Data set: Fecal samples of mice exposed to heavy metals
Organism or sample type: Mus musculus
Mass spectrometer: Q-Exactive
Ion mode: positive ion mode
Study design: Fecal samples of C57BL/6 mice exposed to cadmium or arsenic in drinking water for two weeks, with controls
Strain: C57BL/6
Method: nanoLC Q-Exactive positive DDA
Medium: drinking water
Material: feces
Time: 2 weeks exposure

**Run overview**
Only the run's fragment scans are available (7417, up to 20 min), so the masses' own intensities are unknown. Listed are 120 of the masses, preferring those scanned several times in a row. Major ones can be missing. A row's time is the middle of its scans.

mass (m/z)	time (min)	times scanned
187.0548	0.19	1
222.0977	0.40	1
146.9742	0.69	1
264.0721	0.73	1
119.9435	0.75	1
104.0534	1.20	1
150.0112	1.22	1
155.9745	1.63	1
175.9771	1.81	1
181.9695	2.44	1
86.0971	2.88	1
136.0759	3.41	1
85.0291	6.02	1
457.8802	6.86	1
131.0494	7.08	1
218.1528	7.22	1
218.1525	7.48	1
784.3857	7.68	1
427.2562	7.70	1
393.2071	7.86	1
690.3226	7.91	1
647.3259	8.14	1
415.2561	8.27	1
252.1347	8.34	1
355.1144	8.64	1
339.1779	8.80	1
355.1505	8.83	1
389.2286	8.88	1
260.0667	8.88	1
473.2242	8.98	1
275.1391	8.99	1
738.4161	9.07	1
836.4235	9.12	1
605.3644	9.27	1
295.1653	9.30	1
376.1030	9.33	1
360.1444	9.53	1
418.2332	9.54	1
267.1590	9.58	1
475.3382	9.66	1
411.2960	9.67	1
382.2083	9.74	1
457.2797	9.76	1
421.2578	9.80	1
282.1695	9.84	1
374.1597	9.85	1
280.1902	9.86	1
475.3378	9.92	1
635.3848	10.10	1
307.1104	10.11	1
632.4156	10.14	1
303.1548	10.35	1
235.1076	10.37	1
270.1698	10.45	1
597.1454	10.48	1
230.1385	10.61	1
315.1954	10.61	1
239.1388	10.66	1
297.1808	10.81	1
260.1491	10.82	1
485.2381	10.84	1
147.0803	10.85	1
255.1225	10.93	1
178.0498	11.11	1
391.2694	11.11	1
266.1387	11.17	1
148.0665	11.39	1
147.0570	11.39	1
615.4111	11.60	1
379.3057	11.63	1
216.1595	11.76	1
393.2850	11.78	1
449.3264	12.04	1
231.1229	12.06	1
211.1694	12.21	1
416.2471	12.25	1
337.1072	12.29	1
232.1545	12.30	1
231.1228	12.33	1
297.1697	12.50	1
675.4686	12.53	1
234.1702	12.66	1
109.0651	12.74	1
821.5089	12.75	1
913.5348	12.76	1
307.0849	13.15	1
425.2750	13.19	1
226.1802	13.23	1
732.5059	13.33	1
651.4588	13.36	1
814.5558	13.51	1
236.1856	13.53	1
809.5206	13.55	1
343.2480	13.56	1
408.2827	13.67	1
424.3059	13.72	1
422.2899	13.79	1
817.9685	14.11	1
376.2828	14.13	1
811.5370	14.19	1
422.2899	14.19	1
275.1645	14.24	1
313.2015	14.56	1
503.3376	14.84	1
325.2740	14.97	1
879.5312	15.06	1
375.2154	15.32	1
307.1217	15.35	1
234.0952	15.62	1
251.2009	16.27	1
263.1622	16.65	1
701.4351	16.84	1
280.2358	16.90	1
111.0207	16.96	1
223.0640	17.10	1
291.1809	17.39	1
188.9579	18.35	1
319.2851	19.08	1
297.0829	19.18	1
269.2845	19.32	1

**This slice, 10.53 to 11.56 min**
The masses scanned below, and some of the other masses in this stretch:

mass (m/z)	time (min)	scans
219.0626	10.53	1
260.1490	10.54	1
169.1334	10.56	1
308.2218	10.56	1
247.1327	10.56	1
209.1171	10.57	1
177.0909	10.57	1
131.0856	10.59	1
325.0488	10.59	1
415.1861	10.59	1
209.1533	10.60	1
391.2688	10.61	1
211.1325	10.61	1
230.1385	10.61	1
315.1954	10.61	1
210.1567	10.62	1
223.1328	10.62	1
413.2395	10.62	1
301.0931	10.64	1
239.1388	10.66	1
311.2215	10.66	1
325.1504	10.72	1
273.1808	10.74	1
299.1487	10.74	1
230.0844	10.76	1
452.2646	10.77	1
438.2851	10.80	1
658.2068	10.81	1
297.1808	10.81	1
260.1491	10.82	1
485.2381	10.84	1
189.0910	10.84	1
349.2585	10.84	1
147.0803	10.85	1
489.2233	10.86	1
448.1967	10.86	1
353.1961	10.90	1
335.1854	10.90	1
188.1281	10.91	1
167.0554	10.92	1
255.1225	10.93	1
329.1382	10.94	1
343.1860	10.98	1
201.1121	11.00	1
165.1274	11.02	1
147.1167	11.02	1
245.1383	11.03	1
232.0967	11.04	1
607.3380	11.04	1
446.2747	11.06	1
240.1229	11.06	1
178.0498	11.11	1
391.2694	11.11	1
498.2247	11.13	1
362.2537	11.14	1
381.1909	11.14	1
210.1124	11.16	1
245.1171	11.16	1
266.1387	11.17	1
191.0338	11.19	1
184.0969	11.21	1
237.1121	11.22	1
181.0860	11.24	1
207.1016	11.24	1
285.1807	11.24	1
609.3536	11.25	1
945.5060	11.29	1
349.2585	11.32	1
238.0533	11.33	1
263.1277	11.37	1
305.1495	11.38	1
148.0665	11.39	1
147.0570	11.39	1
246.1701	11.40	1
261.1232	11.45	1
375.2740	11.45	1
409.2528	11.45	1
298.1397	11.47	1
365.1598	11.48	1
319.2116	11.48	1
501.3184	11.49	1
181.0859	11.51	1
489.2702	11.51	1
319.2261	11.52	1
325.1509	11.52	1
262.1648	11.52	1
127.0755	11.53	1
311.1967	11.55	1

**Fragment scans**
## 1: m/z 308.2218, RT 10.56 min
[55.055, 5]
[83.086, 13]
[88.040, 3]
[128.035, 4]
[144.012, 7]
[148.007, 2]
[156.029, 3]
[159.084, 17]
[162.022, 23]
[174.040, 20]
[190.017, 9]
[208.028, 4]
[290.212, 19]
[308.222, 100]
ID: Best ion formula, uncertain: C18H30NO3+. This scan alone may not settle the call.

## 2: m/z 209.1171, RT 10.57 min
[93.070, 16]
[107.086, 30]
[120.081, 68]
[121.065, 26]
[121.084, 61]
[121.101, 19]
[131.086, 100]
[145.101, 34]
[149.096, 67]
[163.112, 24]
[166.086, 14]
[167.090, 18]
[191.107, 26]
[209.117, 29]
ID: Losses from the precursor: H2O to 191.107, CH2O2 to 163.112, C2H4O2 to 149.096, CH2O2 + H2O to 145.101. Low-mass fragments fit 145.101 C11H13+, 131.086 C10H11+, 121.101 C9H13+, 107.086 C8H11+, 93.070 C7H9+. Formula: undetermined. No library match.

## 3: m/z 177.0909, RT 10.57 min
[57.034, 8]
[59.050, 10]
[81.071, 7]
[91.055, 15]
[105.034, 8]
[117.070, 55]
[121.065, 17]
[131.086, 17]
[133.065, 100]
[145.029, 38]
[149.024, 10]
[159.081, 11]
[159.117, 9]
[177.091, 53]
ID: Likely formula C11H12O2 ([M+H]+, ion C11H13O2+).
Assigned peaks: m/z 57.034 C3H5O+; m/z 59.050 C3H7O+; m/z 81.071 C6H9+; m/z 91.055 C7H7+; m/z 105.034 C7H5O+; m/z 117.070 C9H9+; m/z 121.065 C8H9O+; m/z 131.086 C10H11+; m/z 133.065 C9H9O+; m/z 159.081 C11H11O+; m/z 177.091 precursor
Possible structures for C11H12O2 [M+H]+ (probability): Cinnamyl acetate, CC(=O)OCC=Cc1ccccc1: 0.15; not listed: 0.85

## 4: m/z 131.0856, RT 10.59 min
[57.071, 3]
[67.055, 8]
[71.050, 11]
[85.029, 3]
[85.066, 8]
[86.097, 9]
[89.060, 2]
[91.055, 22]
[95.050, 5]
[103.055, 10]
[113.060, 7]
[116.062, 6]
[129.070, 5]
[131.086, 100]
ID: Losses from the precursor: C2H4 to 103.055. Low-mass fragments fit 129.070 C10H9+, 103.055 C8H7+, 91.055 C7H7+, 67.055 C5H7+, 57.071 C4H9+. Formula: undetermined. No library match.

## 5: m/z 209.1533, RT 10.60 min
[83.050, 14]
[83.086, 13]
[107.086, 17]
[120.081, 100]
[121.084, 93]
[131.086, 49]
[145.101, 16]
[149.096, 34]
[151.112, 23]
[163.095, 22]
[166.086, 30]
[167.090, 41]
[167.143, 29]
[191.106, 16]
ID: Losses from the precursor: C2H2O to 167.143. Low-mass fragments fit 107.086 C8H11+, 83.086 C6H11+. Formula: undetermined. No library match.

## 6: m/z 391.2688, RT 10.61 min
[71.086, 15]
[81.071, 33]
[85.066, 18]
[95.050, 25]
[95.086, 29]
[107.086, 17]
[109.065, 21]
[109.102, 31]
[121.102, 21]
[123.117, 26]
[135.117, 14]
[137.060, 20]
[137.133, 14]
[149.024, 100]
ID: Low-mass fragments fit 137.133 C10H17+, 135.117 C10H15+, 123.117 C9H15+, 121.102 C9H13+, 109.102 C8H13+, 107.086 C8H11+, 95.086 C7H11+, 85.066 C5H9O+, 81.071 C6H9+, 71.086 C5H11+. Formula: undetermined. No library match.

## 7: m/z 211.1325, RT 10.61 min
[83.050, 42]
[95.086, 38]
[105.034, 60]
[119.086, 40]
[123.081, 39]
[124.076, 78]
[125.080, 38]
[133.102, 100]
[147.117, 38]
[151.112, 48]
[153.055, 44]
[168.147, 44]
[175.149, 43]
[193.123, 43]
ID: Losses from the precursor: H2O to 193.123, C2H4O2 to 151.112, CH2O2 + H2O to 147.117. Low-mass fragments fit 147.117 C11H15+, 133.102 C10H13+, 119.086 C9H11+, 95.086 C7H11+, 83.050 C5H7O+. Formula: undetermined. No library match.

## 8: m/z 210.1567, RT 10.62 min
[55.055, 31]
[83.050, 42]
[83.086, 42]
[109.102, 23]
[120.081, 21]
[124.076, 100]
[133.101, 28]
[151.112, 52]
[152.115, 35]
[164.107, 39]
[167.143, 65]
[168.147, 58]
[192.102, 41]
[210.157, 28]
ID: Losses from the precursor: C2H2O to 168.147. Low-mass fragments fit 83.086 C6H11+, 55.055 C4H7+. Formula: undetermined. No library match.

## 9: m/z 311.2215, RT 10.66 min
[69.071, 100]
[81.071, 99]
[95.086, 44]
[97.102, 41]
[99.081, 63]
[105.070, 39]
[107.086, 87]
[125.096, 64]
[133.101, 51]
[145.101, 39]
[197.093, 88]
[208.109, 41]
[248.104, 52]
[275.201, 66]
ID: Losses from the precursor: 2 H2O to 275.201. Low-mass fragments fit 133.101 C10H13+, 107.086 C8H11+, 105.070 C8H9+, 97.102 C7H13+, 95.086 C7H11+, 81.071 C6H9+, 69.071 C5H9+. Formula: undetermined. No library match.

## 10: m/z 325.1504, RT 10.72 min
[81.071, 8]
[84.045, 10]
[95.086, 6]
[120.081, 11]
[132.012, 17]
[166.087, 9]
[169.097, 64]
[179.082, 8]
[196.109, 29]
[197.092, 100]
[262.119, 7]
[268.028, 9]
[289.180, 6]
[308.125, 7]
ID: Likely formula C14H20N4O5 ([M+H]+, ion C14H21N4O5+).
Assigned peaks: m/z 81.071 C6H9+; m/z 84.045 C4H6NO+; m/z 95.086 C7H11+; m/z 120.081 C8H10N+; m/z 166.087 C9H12NO2+; m/z 169.097 C8H13N2O2+; m/z 179.082 C9H11N2O2+; m/z 196.109 C9H14N3O2+; m/z 197.092 C9H13N2O3+; m/z 262.119 C13H16N3O3+; m/z 308.125 C14H18N3O5+

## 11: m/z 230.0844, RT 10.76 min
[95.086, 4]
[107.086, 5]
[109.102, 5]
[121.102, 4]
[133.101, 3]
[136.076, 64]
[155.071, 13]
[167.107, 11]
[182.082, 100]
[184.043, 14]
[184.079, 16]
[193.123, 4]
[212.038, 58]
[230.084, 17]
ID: Likely formula C10H15NO3S ([M+H]+, ion C10H16NO3S+).
Assigned peaks: m/z 107.086 C8H11+; m/z 109.102 C8H13+; m/z 136.076 C8H10NO+; m/z 155.071 C8H11O3+; m/z 167.107 C10H15O2+; m/z 182.082 C9H12NO3+; m/z 184.043 C8H10NO2S+; m/z 184.079 C9H14NOS+; m/z 230.084 precursor

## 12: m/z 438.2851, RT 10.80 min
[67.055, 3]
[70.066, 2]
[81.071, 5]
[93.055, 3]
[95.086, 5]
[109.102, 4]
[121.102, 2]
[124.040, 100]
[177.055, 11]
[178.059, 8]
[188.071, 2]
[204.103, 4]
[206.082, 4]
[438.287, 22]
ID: Formula candidates: C24H40NO6+ 0.70. Under C24H40NO6+: peaks explained: 177.055 C10H9O3+, 109.102 C8H13+, 95.086 C7H11+, 81.071 C6H9+. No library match.

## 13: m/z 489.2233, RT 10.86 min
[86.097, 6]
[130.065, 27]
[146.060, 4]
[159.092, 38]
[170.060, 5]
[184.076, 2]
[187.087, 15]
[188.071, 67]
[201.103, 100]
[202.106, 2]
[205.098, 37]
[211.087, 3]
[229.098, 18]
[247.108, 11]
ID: Low-mass fragments fit 159.092 C10H11N2+, 130.065 C9H8N+, 86.097 C5H12N+. Formula candidates: C25H33N2O8+ 0.14. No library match.

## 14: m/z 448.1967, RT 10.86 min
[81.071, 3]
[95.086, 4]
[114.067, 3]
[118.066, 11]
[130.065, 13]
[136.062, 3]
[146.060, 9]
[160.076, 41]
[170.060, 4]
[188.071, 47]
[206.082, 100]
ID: Formula candidates: C23H30NO8+ 0.54. Top candidate: [M+NH4]+ of C23H26O8. Under C23H30NO8+: assigned ions: 206.082 C11H12NO3+, 188.071 C11H10NO2+, 170.060 C11H8NO+, 160.076 C10H10NO+. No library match.

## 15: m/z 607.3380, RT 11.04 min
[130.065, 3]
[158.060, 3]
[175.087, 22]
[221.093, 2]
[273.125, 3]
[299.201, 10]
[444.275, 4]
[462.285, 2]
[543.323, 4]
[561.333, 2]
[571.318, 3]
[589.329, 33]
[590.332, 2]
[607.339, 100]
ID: Best ion formula, uncertain: C35H47N2O7+.
Assigned peaks: m/z 130.065 C9H8N+; m/z 158.060 C10H8NO+; m/z 175.087 C10H11N2O+; m/z 221.093 C11H13N2O3+; m/z 273.125 C15H17N2O3+; m/z 299.201 C20H27O2+; m/z 444.275 C26H38NO5+; m/z 462.285 C26H40NO6+; m/z 543.323 C34H43N2O4+; m/z 561.333 C34H45N2O5+; m/z 571.318 C35H43N2O5+; m/z 589.329 C35H45N2O6+; m/z 607.339 precursor

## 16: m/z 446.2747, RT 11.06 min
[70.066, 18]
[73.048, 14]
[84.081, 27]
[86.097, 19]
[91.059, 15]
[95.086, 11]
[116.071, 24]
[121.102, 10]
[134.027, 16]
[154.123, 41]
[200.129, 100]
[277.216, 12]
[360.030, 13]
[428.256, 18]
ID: Low-mass fragments fit 121.102 C9H13+, 116.071 C5H10NO2+, 95.086 C7H11+, 86.097 C5H12N+, 84.081 C5H10N+, 70.066 C4H8N+. Formula candidates: C22H40NO8+ 0.26; C26H40NO3S+ 0.19. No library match.

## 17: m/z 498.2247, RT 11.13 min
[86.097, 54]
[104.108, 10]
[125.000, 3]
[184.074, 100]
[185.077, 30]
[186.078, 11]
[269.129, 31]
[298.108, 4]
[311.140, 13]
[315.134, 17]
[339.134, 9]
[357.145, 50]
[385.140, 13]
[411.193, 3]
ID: Low-mass fragments fit 104.108 C5H14NO+, 86.097 C5H12N+. Formula candidates: C26H32N3O7+ 0.08. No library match.

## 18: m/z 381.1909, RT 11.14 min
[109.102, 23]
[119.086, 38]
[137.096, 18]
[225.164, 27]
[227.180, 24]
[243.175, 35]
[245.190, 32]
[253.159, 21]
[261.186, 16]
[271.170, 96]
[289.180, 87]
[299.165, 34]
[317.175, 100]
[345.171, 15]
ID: Likely formula C20H28O7 ([M+H]+, ion C20H29O7+).
Assigned peaks: m/z 109.102 C8H13+; m/z 119.086 C9H11+; m/z 137.096 C9H13O+; m/z 225.164 C17H21+; m/z 227.180 C17H23+; m/z 243.175 C17H23O+; m/z 245.190 C17H25O+; m/z 253.159 C18H21O+; m/z 261.186 C17H25O2+; m/z 271.170 C18H23O2+; m/z 289.180 C18H25O3+; m/z 299.165 C19H23O3+; m/z 317.175 C19H25O4+; m/z 345.171 C20H25O5+

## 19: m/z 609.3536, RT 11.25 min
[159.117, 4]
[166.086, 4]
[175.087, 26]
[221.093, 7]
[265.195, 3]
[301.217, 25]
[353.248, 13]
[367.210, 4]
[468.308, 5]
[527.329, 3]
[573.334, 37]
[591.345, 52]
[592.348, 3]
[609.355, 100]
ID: Likely formula C35H48N2O7 ([M+H]+, ion C35H49N2O7+).
Assigned peaks: m/z 159.117 C12H15+; m/z 166.086 C9H12NO2+; m/z 175.087 C10H11N2O+; m/z 221.093 C11H13N2O3+; m/z 265.195 C20H25+; m/z 301.217 C20H29O2+; m/z 353.248 C24H33O2+; m/z 527.329 C34H43N2O3+; m/z 573.334 C35H45N2O5+; m/z 591.345 C35H47N2O6+; m/z 609.355 precursor
Possible structures for C35H48N2O7 [M+H]+ (probability): CNCCC(C)CCc1cc(C2CCC3C(O)CC(c4c(CO)c(O)c(O)c(OC)c4Cc4cc[nH]c4)OC3C2)ccc1O: 0.19; CNCCC(C)CCc1cc(C2CCC3C(O)CC(c4c(CO)c(O)c(O)c(OC)c4CC4=CN=CC4)OC3C2)ccc1O: 0.07; not listed: 0.74

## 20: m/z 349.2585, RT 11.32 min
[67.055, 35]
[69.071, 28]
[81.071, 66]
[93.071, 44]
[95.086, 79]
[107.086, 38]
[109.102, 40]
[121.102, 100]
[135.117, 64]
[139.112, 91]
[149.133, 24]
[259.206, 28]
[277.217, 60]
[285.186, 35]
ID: Low-mass fragments fit 149.133 C11H17+, 135.117 C10H15+, 121.102 C9H13+, 109.102 C8H13+, 107.086 C8H11+, 95.086 C7H11+, 93.071 C7H9+, 81.071 C6H9+, 69.071 C5H9+, 67.055 C5H7+. Formula: undetermined. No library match.

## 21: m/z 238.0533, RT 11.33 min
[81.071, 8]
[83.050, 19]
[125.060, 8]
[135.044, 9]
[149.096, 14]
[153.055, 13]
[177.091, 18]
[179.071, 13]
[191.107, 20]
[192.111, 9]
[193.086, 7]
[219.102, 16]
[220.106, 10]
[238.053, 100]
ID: Low-mass fragments fit 83.050 C5H7O+, 81.071 C6H9+. Formula: undetermined. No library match.

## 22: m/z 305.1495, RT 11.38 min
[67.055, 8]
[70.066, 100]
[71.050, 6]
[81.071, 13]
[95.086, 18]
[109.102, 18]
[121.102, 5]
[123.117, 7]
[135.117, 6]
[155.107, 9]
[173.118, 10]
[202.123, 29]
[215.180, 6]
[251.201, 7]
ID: Likely formula C16H20N2O4 ([M+H]+, ion C16H21N2O4+).
Assigned peaks: m/z 67.055 C5H7+; m/z 70.066 C4H8N+; m/z 71.050 C4H7O+; m/z 81.071 C6H9+; m/z 95.086 C7H11+; m/z 109.102 C8H13+; m/z 121.102 C9H13+; m/z 123.117 C9H15+; m/z 135.117 C10H15+; m/z 155.107 C9H15O2+; m/z 173.118 C9H17O3+; m/z 202.123 C13H16NO+

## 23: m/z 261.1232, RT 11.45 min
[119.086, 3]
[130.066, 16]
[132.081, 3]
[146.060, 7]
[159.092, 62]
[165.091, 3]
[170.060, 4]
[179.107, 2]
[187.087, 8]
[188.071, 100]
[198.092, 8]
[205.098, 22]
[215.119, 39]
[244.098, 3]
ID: Likely formula C14H16N2O3 ([M+H]+, ion C14H17N2O3+). Likely class: Carboxylic acids and derivatives.
Assigned peaks: m/z 130.066 C9H8N+; m/z 146.060 C9H8NO+; m/z 159.092 C10H11N2+; m/z 187.087 C11H11N2O+; m/z 188.071 C11H10NO2+; m/z 198.092 C13H12NO+; m/z 205.098 C11H13N2O2+; m/z 215.119 C13H15N2O+

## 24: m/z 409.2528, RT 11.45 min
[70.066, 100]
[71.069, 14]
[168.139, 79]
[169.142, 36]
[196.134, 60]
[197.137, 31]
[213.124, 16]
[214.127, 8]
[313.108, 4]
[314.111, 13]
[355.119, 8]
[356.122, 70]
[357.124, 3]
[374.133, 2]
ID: Best ion formula, uncertain: C21H34N3O5+. What was isolated is the M+1 isotope of that ion.

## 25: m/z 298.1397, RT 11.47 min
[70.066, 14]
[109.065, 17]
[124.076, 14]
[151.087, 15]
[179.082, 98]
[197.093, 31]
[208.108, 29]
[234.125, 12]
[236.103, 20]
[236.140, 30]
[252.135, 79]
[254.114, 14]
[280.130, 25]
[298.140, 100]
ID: Likely formula C13H19N3O5 ([M+H]+, ion C13H20N3O5+).
Assigned peaks: m/z 70.066 C4H8N+; m/z 109.065 C7H9O+; m/z 124.076 C7H10NO+; m/z 151.087 C8H11N2O+; m/z 179.082 C9H11N2O2+; m/z 197.093 C9H13N2O3+; m/z 208.108 C10H14N3O2+; m/z 234.125 C12H16N3O2+; m/z 236.103 C11H14N3O3+; m/z 236.140 C12H18N3O2+; m/z 252.135 C12H18N3O3+; m/z 254.114 C11H16N3O4+; m/z 280.130 C13H18N3O4+; m/z 298.140 precursor

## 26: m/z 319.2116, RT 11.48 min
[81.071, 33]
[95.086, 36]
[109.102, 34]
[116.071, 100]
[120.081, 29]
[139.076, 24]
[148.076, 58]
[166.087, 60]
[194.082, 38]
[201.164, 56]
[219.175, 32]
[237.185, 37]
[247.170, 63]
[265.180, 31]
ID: Losses from the precursor: 3 H2O to 265.180. Low-mass fragments fit 120.081 C8H10N+, 116.071 C5H10NO2+, 109.102 C8H13+, 95.086 C7H11+, 81.071 C6H9+. Formula: undetermined. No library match.

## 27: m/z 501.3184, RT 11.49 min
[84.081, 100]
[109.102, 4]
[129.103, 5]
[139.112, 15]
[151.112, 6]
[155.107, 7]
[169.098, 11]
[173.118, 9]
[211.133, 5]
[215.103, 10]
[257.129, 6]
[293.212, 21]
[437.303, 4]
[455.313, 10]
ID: Best ion formula, uncertain: C25H45N2O8+. Another ion of the same compound would help confirm this.
Assigned peaks: m/z 84.081 C5H10N+; m/z 129.103 C6H13N2O+; m/z 139.112 C9H15O+; m/z 151.112 C10H15O+; m/z 155.107 C9H15O2+; m/z 169.098 C8H13N2O2+; m/z 173.118 C9H17O3+; m/z 211.133 C12H19O3+; m/z 215.103 C9H15N2O4+; m/z 257.129 C15H17N2O2+; m/z 293.212 C18H29O3+; m/z 437.303 C24H41N2O5+; m/z 455.313 C24H43N2O6+

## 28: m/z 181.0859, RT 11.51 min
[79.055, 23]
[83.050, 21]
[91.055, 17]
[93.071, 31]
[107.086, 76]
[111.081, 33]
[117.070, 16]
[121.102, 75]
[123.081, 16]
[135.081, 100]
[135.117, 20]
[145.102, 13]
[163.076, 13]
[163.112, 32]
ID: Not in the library, but it fragments like 2-(hydroxymethyl)benzoic acid (O=C(O)c1ccccc1CO) offset by +28.0313 = +C2H4. Formula C10H12O3, [M+H]+. The link is tentative.
Assigned peaks: m/z 79.055 C6H7+; m/z 83.050 C5H7O+; m/z 91.055 C7H7+; m/z 93.071 C7H9+; m/z 107.086 C8H11+; m/z 111.081 C7H11O+; m/z 123.081 C8H11O+; m/z 135.081 C9H11O+; m/z 163.076 C10H11O2+

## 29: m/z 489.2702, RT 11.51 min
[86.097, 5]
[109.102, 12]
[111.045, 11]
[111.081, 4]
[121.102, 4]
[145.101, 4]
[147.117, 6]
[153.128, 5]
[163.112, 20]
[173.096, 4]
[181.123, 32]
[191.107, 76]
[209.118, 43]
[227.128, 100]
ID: Ion formula C24H41O10+; adduct and structure open.
Assigned peaks: m/z 109.102 C8H13+; m/z 111.045 C6H7O2+; m/z 121.102 C9H13+; m/z 145.101 C11H13+; m/z 147.117 C11H15+; m/z 153.128 C10H17O+; m/z 163.112 C11H15O+; m/z 173.096 C12H13O+; m/z 181.123 C11H17O2+; m/z 191.107 C12H15O2+; m/z 209.118 C12H17O3+; m/z 227.128 C12H19O4+

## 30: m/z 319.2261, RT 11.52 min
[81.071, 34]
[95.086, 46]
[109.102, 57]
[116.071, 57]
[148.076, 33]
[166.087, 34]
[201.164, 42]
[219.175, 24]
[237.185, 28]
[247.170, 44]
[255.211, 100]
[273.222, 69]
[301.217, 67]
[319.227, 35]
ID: Losses from the precursor: H2O to 301.217, CH2O2 to 273.222, CH2O2 + H2O to 255.211. Low-mass fragments fit 116.071 C5H10NO2+, 109.102 C8H13+, 95.086 C7H11+, 81.071 C6H9+. Formula: undetermined. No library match.

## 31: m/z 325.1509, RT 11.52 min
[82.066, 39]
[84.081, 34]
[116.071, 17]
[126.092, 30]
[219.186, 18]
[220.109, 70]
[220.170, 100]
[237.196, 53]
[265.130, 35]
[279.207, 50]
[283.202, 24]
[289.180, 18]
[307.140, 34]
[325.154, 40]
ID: Likely formula C14H20N4O5 ([M+H]+, ion C14H21N4O5+).
Assigned peaks: m/z 82.066 C5H8N+; m/z 84.081 C5H10N+; m/z 116.071 C5H10NO2+; m/z 126.092 C7H12NO+; m/z 220.109 C11H14N3O2+; m/z 220.170 C12H20N4+•; m/z 265.130 C12H17N4O3+; m/z 307.140 C14H19N4O4+; m/z 325.154 precursor

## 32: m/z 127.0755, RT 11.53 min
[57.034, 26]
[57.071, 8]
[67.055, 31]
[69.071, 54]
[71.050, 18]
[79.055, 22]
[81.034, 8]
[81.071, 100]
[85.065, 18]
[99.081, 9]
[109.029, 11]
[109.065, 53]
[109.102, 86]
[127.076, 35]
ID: Likely formula C7H10O2 ([M+H]+, ion C7H11O2+).
Assigned peaks: m/z 57.034 C3H5O+; m/z 57.071 C4H9+; m/z 67.055 C5H7+; m/z 69.071 C5H9+; m/z 71.050 C4H7O+; m/z 79.055 C6H7+; m/z 81.034 C5H5O+; m/z 81.071 C6H9+; m/z 85.065 C5H9O+; m/z 99.081 C6H11O+; m/z 109.065 C7H9O+; m/z 127.076 precursor

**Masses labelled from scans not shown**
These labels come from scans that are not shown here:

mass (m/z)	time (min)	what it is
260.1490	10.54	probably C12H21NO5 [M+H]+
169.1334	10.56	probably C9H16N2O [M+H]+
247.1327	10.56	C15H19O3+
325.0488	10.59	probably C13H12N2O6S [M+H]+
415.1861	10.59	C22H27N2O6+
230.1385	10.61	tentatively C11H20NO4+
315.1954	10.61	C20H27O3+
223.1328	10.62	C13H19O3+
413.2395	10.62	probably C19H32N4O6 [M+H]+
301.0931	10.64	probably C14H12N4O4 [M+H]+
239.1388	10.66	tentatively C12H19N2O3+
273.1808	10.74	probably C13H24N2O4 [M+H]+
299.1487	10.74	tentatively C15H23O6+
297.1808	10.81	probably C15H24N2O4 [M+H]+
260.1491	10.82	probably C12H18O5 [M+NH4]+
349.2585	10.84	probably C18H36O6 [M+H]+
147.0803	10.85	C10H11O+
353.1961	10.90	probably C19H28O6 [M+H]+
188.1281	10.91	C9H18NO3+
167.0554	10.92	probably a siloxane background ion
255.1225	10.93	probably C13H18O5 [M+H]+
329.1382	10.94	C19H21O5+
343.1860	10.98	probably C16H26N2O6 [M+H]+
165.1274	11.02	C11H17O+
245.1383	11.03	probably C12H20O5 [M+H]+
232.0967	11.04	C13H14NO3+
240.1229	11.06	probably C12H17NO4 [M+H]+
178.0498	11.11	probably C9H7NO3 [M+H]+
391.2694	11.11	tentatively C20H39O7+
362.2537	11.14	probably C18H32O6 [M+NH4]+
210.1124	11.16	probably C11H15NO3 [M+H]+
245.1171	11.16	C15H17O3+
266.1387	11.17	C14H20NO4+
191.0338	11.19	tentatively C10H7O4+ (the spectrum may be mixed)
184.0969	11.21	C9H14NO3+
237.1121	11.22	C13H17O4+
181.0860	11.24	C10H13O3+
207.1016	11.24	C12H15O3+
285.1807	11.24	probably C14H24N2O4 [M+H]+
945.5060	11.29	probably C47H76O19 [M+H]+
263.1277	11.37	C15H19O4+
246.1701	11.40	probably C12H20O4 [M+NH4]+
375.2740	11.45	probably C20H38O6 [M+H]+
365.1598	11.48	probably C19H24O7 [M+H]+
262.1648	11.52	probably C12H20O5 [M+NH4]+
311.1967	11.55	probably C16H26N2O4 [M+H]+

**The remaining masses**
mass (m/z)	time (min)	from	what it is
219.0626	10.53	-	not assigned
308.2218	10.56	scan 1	tentatively C18H30NO3+
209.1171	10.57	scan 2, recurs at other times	not assigned (perhaps background, or a peak's tail)
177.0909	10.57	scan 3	probably C11H12O2 [M+H]+
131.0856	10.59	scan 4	not assigned
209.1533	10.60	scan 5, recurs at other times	not assigned (perhaps background, or a peak's tail)
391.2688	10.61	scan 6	not assigned
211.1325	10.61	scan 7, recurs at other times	not assigned (perhaps background, or a peak's tail)
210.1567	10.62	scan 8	not assigned
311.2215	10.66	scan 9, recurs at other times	not assigned (perhaps background, or a peak's tail)
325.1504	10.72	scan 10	probably C14H20N4O5 [M+H]+
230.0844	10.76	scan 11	probably C10H15NO3S [M+H]+
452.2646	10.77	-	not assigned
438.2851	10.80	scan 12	not assigned
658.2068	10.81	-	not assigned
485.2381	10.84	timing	probably [2M+H]+ of the molecule that gives 260.1491 (C12H18O5)
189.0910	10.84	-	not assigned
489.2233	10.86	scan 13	not assigned
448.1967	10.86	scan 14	not assigned
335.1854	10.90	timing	probably [M+H-H2O]+ of the molecule that gives 353.1961 (C19H28O6)
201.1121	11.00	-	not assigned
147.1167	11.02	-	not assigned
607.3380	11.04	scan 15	tentatively C35H47N2O7+
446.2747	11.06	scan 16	not assigned
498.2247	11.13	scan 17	not assigned
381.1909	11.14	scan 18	probably C20H28O7 [M+H]+
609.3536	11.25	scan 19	probably C35H48N2O7 [M+H]+
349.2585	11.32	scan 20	not assigned
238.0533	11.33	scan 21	not assigned
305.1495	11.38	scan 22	probably C16H20N2O4 [M+H]+
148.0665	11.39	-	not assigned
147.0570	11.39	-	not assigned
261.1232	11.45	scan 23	probably C14H16N2O3 [M+H]+
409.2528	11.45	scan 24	perhaps an isotope peak of C21H34N3O5+
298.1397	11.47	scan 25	probably C13H19N3O5 [M+H]+
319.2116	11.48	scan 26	not assigned
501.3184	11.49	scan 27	tentatively C25H45N2O8+
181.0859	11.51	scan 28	probably C10H12O3 [M+H]+
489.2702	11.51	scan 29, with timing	probably [2M+H]+ of the molecule that gives 262.1648 (C12H20O5)
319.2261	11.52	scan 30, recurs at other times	not assigned (perhaps background, or a peak's tail)
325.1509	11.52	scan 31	probably C14H20N4O5 [M+H]+
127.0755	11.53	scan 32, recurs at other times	probably C7H10O2 [M+H]+ (perhaps background, or a peak's tail)

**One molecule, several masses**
- At 10.82 min, 2 masses probably come from one molecule, C12H18O5: 260.1491 [M+NH4]+ and 485.2381 [2M+H]+.
- At 10.90 min, 2 masses probably come from one molecule, C19H28O6: 353.1961 [M+H]+ and 335.1854 [M+H-H2O]+.
- At 11.52 min, 2 masses probably come from one molecule, C12H20O5: 262.1648 [M+NH4]+ and 489.2702 [2M+H]+.